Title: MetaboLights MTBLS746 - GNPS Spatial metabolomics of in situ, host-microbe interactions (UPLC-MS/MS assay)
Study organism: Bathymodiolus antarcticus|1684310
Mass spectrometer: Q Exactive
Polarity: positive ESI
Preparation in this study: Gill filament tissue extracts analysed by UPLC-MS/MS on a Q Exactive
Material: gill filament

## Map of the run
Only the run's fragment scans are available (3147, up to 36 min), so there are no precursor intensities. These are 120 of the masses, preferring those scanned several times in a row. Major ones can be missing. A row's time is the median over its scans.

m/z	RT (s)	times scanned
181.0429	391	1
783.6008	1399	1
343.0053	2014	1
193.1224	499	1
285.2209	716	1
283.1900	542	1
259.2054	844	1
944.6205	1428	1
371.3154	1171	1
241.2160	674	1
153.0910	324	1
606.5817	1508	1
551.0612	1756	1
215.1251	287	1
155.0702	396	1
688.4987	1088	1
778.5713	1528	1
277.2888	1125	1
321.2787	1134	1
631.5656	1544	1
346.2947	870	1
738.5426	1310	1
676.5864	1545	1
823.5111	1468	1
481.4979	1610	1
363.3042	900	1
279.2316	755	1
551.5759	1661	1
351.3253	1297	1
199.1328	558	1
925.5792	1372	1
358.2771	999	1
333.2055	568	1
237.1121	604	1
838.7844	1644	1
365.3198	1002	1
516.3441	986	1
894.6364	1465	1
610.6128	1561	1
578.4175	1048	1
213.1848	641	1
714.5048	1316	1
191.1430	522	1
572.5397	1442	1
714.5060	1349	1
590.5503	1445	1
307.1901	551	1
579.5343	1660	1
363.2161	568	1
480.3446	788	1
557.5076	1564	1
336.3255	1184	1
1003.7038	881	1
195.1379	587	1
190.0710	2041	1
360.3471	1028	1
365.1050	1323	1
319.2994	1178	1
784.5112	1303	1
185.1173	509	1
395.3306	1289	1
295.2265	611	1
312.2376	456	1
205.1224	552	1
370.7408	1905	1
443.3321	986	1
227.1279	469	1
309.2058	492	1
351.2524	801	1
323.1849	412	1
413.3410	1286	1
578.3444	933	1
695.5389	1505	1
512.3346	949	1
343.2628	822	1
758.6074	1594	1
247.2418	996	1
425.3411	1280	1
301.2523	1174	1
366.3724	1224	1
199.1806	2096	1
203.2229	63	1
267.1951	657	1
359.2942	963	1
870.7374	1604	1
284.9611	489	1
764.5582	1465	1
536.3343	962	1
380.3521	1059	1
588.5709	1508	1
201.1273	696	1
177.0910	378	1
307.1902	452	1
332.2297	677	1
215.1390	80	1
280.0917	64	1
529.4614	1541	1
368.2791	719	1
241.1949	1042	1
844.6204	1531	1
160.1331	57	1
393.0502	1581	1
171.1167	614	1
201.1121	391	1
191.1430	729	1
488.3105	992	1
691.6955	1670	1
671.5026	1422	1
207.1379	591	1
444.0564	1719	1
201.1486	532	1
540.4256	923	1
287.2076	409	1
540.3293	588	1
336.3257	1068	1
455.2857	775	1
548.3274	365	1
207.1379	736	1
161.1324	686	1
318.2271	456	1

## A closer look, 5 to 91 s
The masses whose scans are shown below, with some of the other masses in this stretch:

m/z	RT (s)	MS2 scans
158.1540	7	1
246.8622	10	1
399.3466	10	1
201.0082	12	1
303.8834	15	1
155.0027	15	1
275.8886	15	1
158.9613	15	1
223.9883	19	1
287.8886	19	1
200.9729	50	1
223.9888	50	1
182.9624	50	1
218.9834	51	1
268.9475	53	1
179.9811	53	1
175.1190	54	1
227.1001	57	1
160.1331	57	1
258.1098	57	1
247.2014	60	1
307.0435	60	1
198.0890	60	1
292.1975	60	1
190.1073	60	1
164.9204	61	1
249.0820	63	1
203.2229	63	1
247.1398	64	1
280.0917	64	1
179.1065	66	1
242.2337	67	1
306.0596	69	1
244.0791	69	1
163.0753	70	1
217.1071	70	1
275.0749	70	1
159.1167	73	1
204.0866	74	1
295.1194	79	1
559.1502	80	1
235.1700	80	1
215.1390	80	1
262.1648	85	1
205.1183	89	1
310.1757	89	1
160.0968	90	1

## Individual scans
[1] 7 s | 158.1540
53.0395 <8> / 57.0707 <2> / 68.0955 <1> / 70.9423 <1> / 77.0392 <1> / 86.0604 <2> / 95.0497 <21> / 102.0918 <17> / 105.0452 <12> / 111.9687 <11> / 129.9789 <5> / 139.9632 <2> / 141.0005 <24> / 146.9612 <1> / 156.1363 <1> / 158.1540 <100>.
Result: Likely formula C9H19NO ([M+H]+, ion C9H20NO+).

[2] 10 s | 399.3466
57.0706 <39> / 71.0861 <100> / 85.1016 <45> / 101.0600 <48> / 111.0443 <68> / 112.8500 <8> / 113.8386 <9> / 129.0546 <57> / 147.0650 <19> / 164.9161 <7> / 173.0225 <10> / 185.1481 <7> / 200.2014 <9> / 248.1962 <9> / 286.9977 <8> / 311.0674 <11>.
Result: Likely formula C24H46O4 ([M+H]+, ion C24H47O4+). Confidence 0.97. Likely class: Fatty Acyls.
Candidates for C24H46O4 [M+H]+, with the chance of each:
bis(7-methyloctyl) hexanedioate, CC(C)CCCCCCOC(=O)CCCCC(=O)OCCCCCCC(C)C (16%)
dinonyl hexanedioate, CCCCCCCCCOC(=O)CCCCC(=O)OCCCCCCCCC (3%)
something else (81%)
Peak formulas, by exact mass:
57.0706: C4H9+
71.0861: C5H11+
85.1016: C6H13+
101.0600: C5H9O2+
111.0443: C6H7O2+
129.0546: C6H9O3+
147.0650: C6H11O4+

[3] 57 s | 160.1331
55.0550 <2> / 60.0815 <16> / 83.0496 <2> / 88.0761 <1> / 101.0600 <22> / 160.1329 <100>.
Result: Composition C8H18NO2+; not identified further. Confidence 1.00.
Peak formulas, by exact mass:
55.0550: C4H7+
60.0815: C3H10N+
83.0496: C5H7O+
101.0600: C5H9O2+ loss of C3H9N
160.1329: precursor

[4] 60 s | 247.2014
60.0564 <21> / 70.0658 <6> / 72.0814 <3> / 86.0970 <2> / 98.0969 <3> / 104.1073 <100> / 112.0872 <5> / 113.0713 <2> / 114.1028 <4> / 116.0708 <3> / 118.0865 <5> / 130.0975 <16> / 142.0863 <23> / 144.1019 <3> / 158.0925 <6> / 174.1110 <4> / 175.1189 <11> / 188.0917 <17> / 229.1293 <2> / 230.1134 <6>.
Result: Candidate ion formulas, none certain: C12H27N2O3+ 0.13. Low-mass fragments fit 118.0865 C5H12NO2+, 104.1073 C5H14NO+, 70.0658 C4H8N+. Often a marker: 104.1073 (choline); isomers are possible.

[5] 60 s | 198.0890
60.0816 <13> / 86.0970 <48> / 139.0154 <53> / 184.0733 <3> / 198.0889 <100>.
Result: Composition C8H17KNO2+; not identified further. This ion alone may not settle the call. Confidence 0.98.
Peak formulas, by exact mass:
60.0816: C3H10N+
86.0970: C5H12N+
139.0154: C5H8KO2+ loss of C3H9N
198.0889: precursor

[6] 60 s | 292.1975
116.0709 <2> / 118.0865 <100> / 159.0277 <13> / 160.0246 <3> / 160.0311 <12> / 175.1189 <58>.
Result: Not annotated.

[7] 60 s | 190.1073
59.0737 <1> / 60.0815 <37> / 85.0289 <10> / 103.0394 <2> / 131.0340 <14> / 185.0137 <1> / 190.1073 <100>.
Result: Composition C8H16NO4+; not identified further. Confidence 1.00.
Peak formulas, by exact mass:
60.0815: C3H10N+
85.0289: C4H5O2+
103.0394: C4H7O3+ loss of C4H9NO
131.0340: C5H7O4+ loss of C3H9N
190.1073: precursor

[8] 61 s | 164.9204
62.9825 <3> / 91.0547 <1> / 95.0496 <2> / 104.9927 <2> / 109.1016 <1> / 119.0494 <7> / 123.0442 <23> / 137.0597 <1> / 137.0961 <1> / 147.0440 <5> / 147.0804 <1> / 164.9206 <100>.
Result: No confident match or formula.

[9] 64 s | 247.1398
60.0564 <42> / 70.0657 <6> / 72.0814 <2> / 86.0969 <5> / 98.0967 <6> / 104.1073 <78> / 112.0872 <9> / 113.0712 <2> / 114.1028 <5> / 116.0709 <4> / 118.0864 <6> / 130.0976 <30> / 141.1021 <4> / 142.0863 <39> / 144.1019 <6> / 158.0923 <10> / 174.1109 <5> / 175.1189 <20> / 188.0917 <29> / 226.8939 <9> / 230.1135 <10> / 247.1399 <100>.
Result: Likely formula C9H18N4O4 ([M+H]+, ion C9H19N4O4+). Confidence 0.94. Likely class: Carboxylic acids and derivatives.
Candidates for C9H18N4O4 [M+H]+, with the chance of each:
Octopine, CC(NC(CCCNC(=N)N)C(=O)O)C(=O)O (45%)
something else (55%)
Peak formulas, by exact mass:
70.0657: C4H8N+
86.0969: C5H12N+
98.0967: C6H12N+
104.1073: C5H14NO+
112.0872: C5H10N3+
114.1028: C5H12N3+
116.0709: C5H10NO2+
118.0864: C5H12NO2+
130.0976: C5H12N3O+
141.1021: C7H13N2O+
142.0863: C7H12NO2+
144.1019: C7H14NO2+
158.0923: C6H12N3O2+ loss of C3H7NO2
175.1189: C6H15N4O2+ loss of C3H4O2
188.0917: C8H14NO4+ loss of CH5N3
230.1135: C9H16N3O4+ loss of NH3
247.1399: precursor

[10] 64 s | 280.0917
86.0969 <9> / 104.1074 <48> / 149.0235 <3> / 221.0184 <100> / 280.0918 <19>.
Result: Best structure, with high confidence: Glycero-3-phosphocholine, C[N+](C)(C)CCOP(=O)([O-])OCC(O)CO (C8H20NO6P, [M+Na]+). Confidence 0.98. Likely class: Glycerophospholipids.
Candidates for C8H20NO6P [M+Na]+, with the chance of each:
Glycero-3-phosphocholine, C[N+](C)(C)CCOP(=O)([O-])OCC(O)CO (98%)
something else (2%)
Peak formulas, by exact mass:
86.0969: C5H12N+
104.1074: C5H14NO+ choline
221.0184: C5H11NaO6P+ (piece *CCOP(=O)([O-])OCC(O)CO)
280.0918: precursor

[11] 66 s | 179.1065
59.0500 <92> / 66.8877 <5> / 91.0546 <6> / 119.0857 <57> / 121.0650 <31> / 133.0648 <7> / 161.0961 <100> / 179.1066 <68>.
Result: Likely formula C11H14O2 ([M+H]+, ion C11H15O2+). Confidence 0.96. Likely class: Organooxygen compounds.
Candidates for C11H14O2 [M+H]+, with the chance of each:
1-[4-(2-hydroxypropan-2-yl)phenyl]ethanone, CC(=O)c1ccc(C(C)(C)O)cc1 (31%)
1-[3-(2-hydroxypropan-2-yl)phenyl]ethanone, CC(=O)c1cccc(C(C)(C)O)c1 (8%)
something else (61%)
Peak formulas, by exact mass:
59.0500: C3H7O+
91.0546: C7H7+ loss of C4H8O2
119.0857: C9H11+ loss of C2H4O2
121.0650: C8H9O+ loss of C3H6O
133.0648: C9H9O+ loss of C2H6O
161.0961: C11H13O+ loss of H2O
179.1066: precursor

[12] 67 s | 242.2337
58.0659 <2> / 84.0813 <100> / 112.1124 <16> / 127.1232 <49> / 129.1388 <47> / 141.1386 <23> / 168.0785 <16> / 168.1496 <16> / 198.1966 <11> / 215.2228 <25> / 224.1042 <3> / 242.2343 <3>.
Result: Likely formula C12H27N5 ([M+H]+, ion C12H28N5+). Confidence 0.94. Likely class: Organonitrogen compounds.
Candidates for C12H27N5 [M+H]+, with the chance of each:
N#CCNCCCNCCCCNCCCN (in silico) (17%)
something else (83%)
Peak formulas, by exact mass:
84.0813: C5H10N+
112.1124: C7H14N+
127.1232: C7H15N2+
129.1388: C7H17N2+
141.1386: C8H17N2+
168.1496: C9H18N3+ loss of C3H10N2
198.1966: C11H24N3+ loss of CH4N2
215.2228: C11H27N4+ loss of HCN
242.2343: precursor

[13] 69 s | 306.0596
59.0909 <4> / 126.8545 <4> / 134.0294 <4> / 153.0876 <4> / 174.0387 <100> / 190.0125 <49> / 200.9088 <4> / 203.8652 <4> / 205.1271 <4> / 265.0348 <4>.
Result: Unknown.

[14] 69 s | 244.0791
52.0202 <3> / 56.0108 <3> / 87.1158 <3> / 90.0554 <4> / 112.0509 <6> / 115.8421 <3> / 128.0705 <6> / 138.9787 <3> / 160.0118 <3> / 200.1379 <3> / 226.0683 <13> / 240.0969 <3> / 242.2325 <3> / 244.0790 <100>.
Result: Likely formula C8H15NO6 ([M+Na]+, ion C8H15NNaO6+).

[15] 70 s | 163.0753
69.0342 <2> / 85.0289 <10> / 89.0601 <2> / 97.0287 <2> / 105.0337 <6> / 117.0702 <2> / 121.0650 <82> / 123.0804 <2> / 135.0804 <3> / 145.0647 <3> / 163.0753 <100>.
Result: Composition C10H11O2+; not identified further. Confidence 1.00.
Peak formulas, by exact mass:
85.0289: C4H5O2+ loss of C6H6
105.0337: C7H5O+ loss of C3H6O
121.0650: C8H9O+ loss of C2H2O
163.0753: precursor

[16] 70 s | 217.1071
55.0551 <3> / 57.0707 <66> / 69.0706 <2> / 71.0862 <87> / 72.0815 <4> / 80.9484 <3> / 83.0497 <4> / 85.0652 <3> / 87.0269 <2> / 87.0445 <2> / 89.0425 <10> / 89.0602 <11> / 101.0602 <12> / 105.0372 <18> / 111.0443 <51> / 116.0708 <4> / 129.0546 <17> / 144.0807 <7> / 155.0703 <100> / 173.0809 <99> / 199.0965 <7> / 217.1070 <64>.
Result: Tentative composition C10H17O5+. Confidence 0.57.
Peak formulas, by exact mass:
57.0707: C4H9+
71.0862: C5H11+
89.0602: C4H9O2+
101.0602: C5H9O2+
111.0443: C6H7O2+
129.0546: C6H9O3+ loss of C4H8O2
155.0703: C8H11O3+ loss of C2H6O2
173.0809: C8H13O4+ loss of C2H4O
199.0965: C10H15O4+ loss of H2O
217.1070: precursor

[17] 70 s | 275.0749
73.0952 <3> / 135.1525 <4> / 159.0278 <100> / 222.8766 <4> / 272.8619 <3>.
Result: Likely formula C10H12N4O4 ([M+Na]+, ion C10H12N4NaO4+). Confidence 0.74.
Candidates for C10H12N4O4 [M+Na]+, with the chance of each:
Deoxyinosine, O=c1[nH]cnc2c1ncn2C1CC(O)C(CO)O1 (48%)
something else (52%)
Peak formulas, by exact mass:
159.0278: C5H4N4NaO+

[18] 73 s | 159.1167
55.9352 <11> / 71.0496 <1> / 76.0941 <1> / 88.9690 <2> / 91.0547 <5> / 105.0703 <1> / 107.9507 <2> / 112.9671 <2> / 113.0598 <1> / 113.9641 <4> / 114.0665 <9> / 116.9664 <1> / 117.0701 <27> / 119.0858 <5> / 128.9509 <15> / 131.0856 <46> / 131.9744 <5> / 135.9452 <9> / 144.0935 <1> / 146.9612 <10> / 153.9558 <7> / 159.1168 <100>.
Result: Composition C12H15+; not identified further. Confidence 0.97.
Peak formulas, by exact mass:
91.0547: C7H7+ loss of C5H8
117.0701: C9H9+ loss of C3H6
119.0858: C9H11+ loss of C3H4
131.0856: C10H11+ loss of C2H4
159.1168: precursor

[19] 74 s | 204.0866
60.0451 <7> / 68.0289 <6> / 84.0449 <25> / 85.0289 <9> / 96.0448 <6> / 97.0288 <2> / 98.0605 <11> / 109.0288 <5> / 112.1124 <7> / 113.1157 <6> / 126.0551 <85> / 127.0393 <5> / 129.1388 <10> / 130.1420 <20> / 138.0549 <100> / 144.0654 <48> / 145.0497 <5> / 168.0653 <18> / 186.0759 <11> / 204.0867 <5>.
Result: N-acetylglucosamine, C8H15NO6, [M+H-H2O]+, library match (level 2). SMILES CC(=O)NC1C(O)OC(CO)C(O)C1O Could also be N-Acetyl-D-Mannosamine (CC(=O)NC(C=O)C(O)C(O)C(O)CO). Compound class: Organic oxygen compounds > Organooxygen compounds.
Peak formulas, by exact mass:
60.0451: C2H6NO+
84.0449: C4H6NO+
96.0448: C5H6NO+
97.0288: C5H5O2+
98.0605: C5H8NO+
109.0288: C6H5O2+
126.0551: C6H8NO2+ loss of C2H6O3
127.0393: C6H7O3+ loss of C2H7NO2
138.0549: C7H8NO2+
144.0654: C6H10NO3+ loss of C2H4O2
168.0653: C8H10NO3+ loss of 2 H2O
186.0759: C8H12NO4+ loss of H2O
204.0867: precursor

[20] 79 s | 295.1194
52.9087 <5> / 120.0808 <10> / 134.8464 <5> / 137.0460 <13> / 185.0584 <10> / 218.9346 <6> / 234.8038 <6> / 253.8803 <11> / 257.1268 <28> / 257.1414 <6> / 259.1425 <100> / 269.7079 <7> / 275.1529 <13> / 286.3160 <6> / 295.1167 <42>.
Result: Neutral losses: HCl to 259.1425. Low-mass fragments fit 137.0460 C5H5N4O+, 120.0808 C8H10N+.

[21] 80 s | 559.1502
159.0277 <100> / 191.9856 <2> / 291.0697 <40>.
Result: Composition C20H24N8NaO10+; not identified further. This ion alone may not settle the call. Confidence 0.96.

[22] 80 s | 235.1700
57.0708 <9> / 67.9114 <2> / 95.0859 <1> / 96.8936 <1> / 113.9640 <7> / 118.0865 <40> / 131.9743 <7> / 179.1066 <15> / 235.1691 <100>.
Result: Composition C15H23O2+; not identified further.

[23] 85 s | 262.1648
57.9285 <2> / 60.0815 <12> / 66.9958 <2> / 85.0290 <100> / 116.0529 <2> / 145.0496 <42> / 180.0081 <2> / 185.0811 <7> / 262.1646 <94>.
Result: Level 3: CAR 5:0;O | C12H23NO5 | [M+H]+.
Peak formulas, by exact mass:
60.0815: C3H10N+
85.0290: C4H5O2+
145.0496: C6H9O4+
185.0811: C9H13O4+
262.1646: precursor

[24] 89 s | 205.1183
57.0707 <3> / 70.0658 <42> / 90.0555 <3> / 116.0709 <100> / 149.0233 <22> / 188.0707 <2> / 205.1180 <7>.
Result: Likely formula C8H16N2O4 ([M+H]+, ion C8H17N2O4+). Confidence 0.94. Likely class: Carboxylic acids and derivatives.
Peak formulas, by exact mass:
70.0658: C4H8N+
116.0709: C5H10NO2+ loss of C3H7NO2
205.1180: precursor

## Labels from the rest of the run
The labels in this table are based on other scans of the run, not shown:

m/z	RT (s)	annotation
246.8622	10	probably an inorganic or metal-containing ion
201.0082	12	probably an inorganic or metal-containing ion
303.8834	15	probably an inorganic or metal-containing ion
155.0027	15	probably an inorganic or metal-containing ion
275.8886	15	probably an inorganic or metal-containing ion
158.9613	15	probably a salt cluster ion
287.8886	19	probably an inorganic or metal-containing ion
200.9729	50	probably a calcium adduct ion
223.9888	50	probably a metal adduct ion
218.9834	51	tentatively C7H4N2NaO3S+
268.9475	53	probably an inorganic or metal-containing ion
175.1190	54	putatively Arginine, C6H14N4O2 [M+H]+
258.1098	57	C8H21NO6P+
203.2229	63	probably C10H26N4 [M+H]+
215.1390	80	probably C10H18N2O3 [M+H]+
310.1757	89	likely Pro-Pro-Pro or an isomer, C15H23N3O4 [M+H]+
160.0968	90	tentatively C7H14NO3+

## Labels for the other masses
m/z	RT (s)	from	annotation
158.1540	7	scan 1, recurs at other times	probably C9H19NO [M+H]+ (perhaps background, or a peak's tail)
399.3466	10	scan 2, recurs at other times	probably C24H46O4 [M+H]+ (perhaps background, or a peak's tail)
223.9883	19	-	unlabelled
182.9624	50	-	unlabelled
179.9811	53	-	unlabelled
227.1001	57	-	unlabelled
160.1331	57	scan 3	C8H18NO2+
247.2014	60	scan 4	unlabelled
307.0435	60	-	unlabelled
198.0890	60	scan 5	probably C8H17KNO2+
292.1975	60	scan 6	unlabelled
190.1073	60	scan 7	C8H16NO4+
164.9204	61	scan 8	unlabelled
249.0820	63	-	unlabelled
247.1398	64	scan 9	probably C9H18N4O4 [M+H]+
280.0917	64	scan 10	Glycero-3-phosphocholine, C8H20NO6P [M+Na]+
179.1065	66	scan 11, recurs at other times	probably C11H14O2 [M+H]+ (perhaps background, or a peak's tail)
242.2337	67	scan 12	probably C12H27N5 [M+H]+
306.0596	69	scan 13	unlabelled
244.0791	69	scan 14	probably C8H15NO6 [M+Na]+
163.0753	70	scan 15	C10H11O2+
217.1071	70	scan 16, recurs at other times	tentatively C10H17O5+ (perhaps background, or a peak's tail)
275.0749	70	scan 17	probably C10H12N4O4 [M+Na]+
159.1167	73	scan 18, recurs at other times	C12H15+ (perhaps background, or a peak's tail)
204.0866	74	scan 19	putatively N-acetylglucosamine or an isomer, C8H15NO6 [M+H-H2O]+
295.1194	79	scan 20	unlabelled
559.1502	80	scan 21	probably C20H24N8NaO10+
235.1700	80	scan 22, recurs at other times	probably C15H23O2+ (perhaps background, or a peak's tail)
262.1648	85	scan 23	CAR 5:0;O, C12H23NO5 [M+H]+
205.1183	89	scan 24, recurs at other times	probably C8H16N2O4 [M+H]+ (perhaps background, or a peak's tail)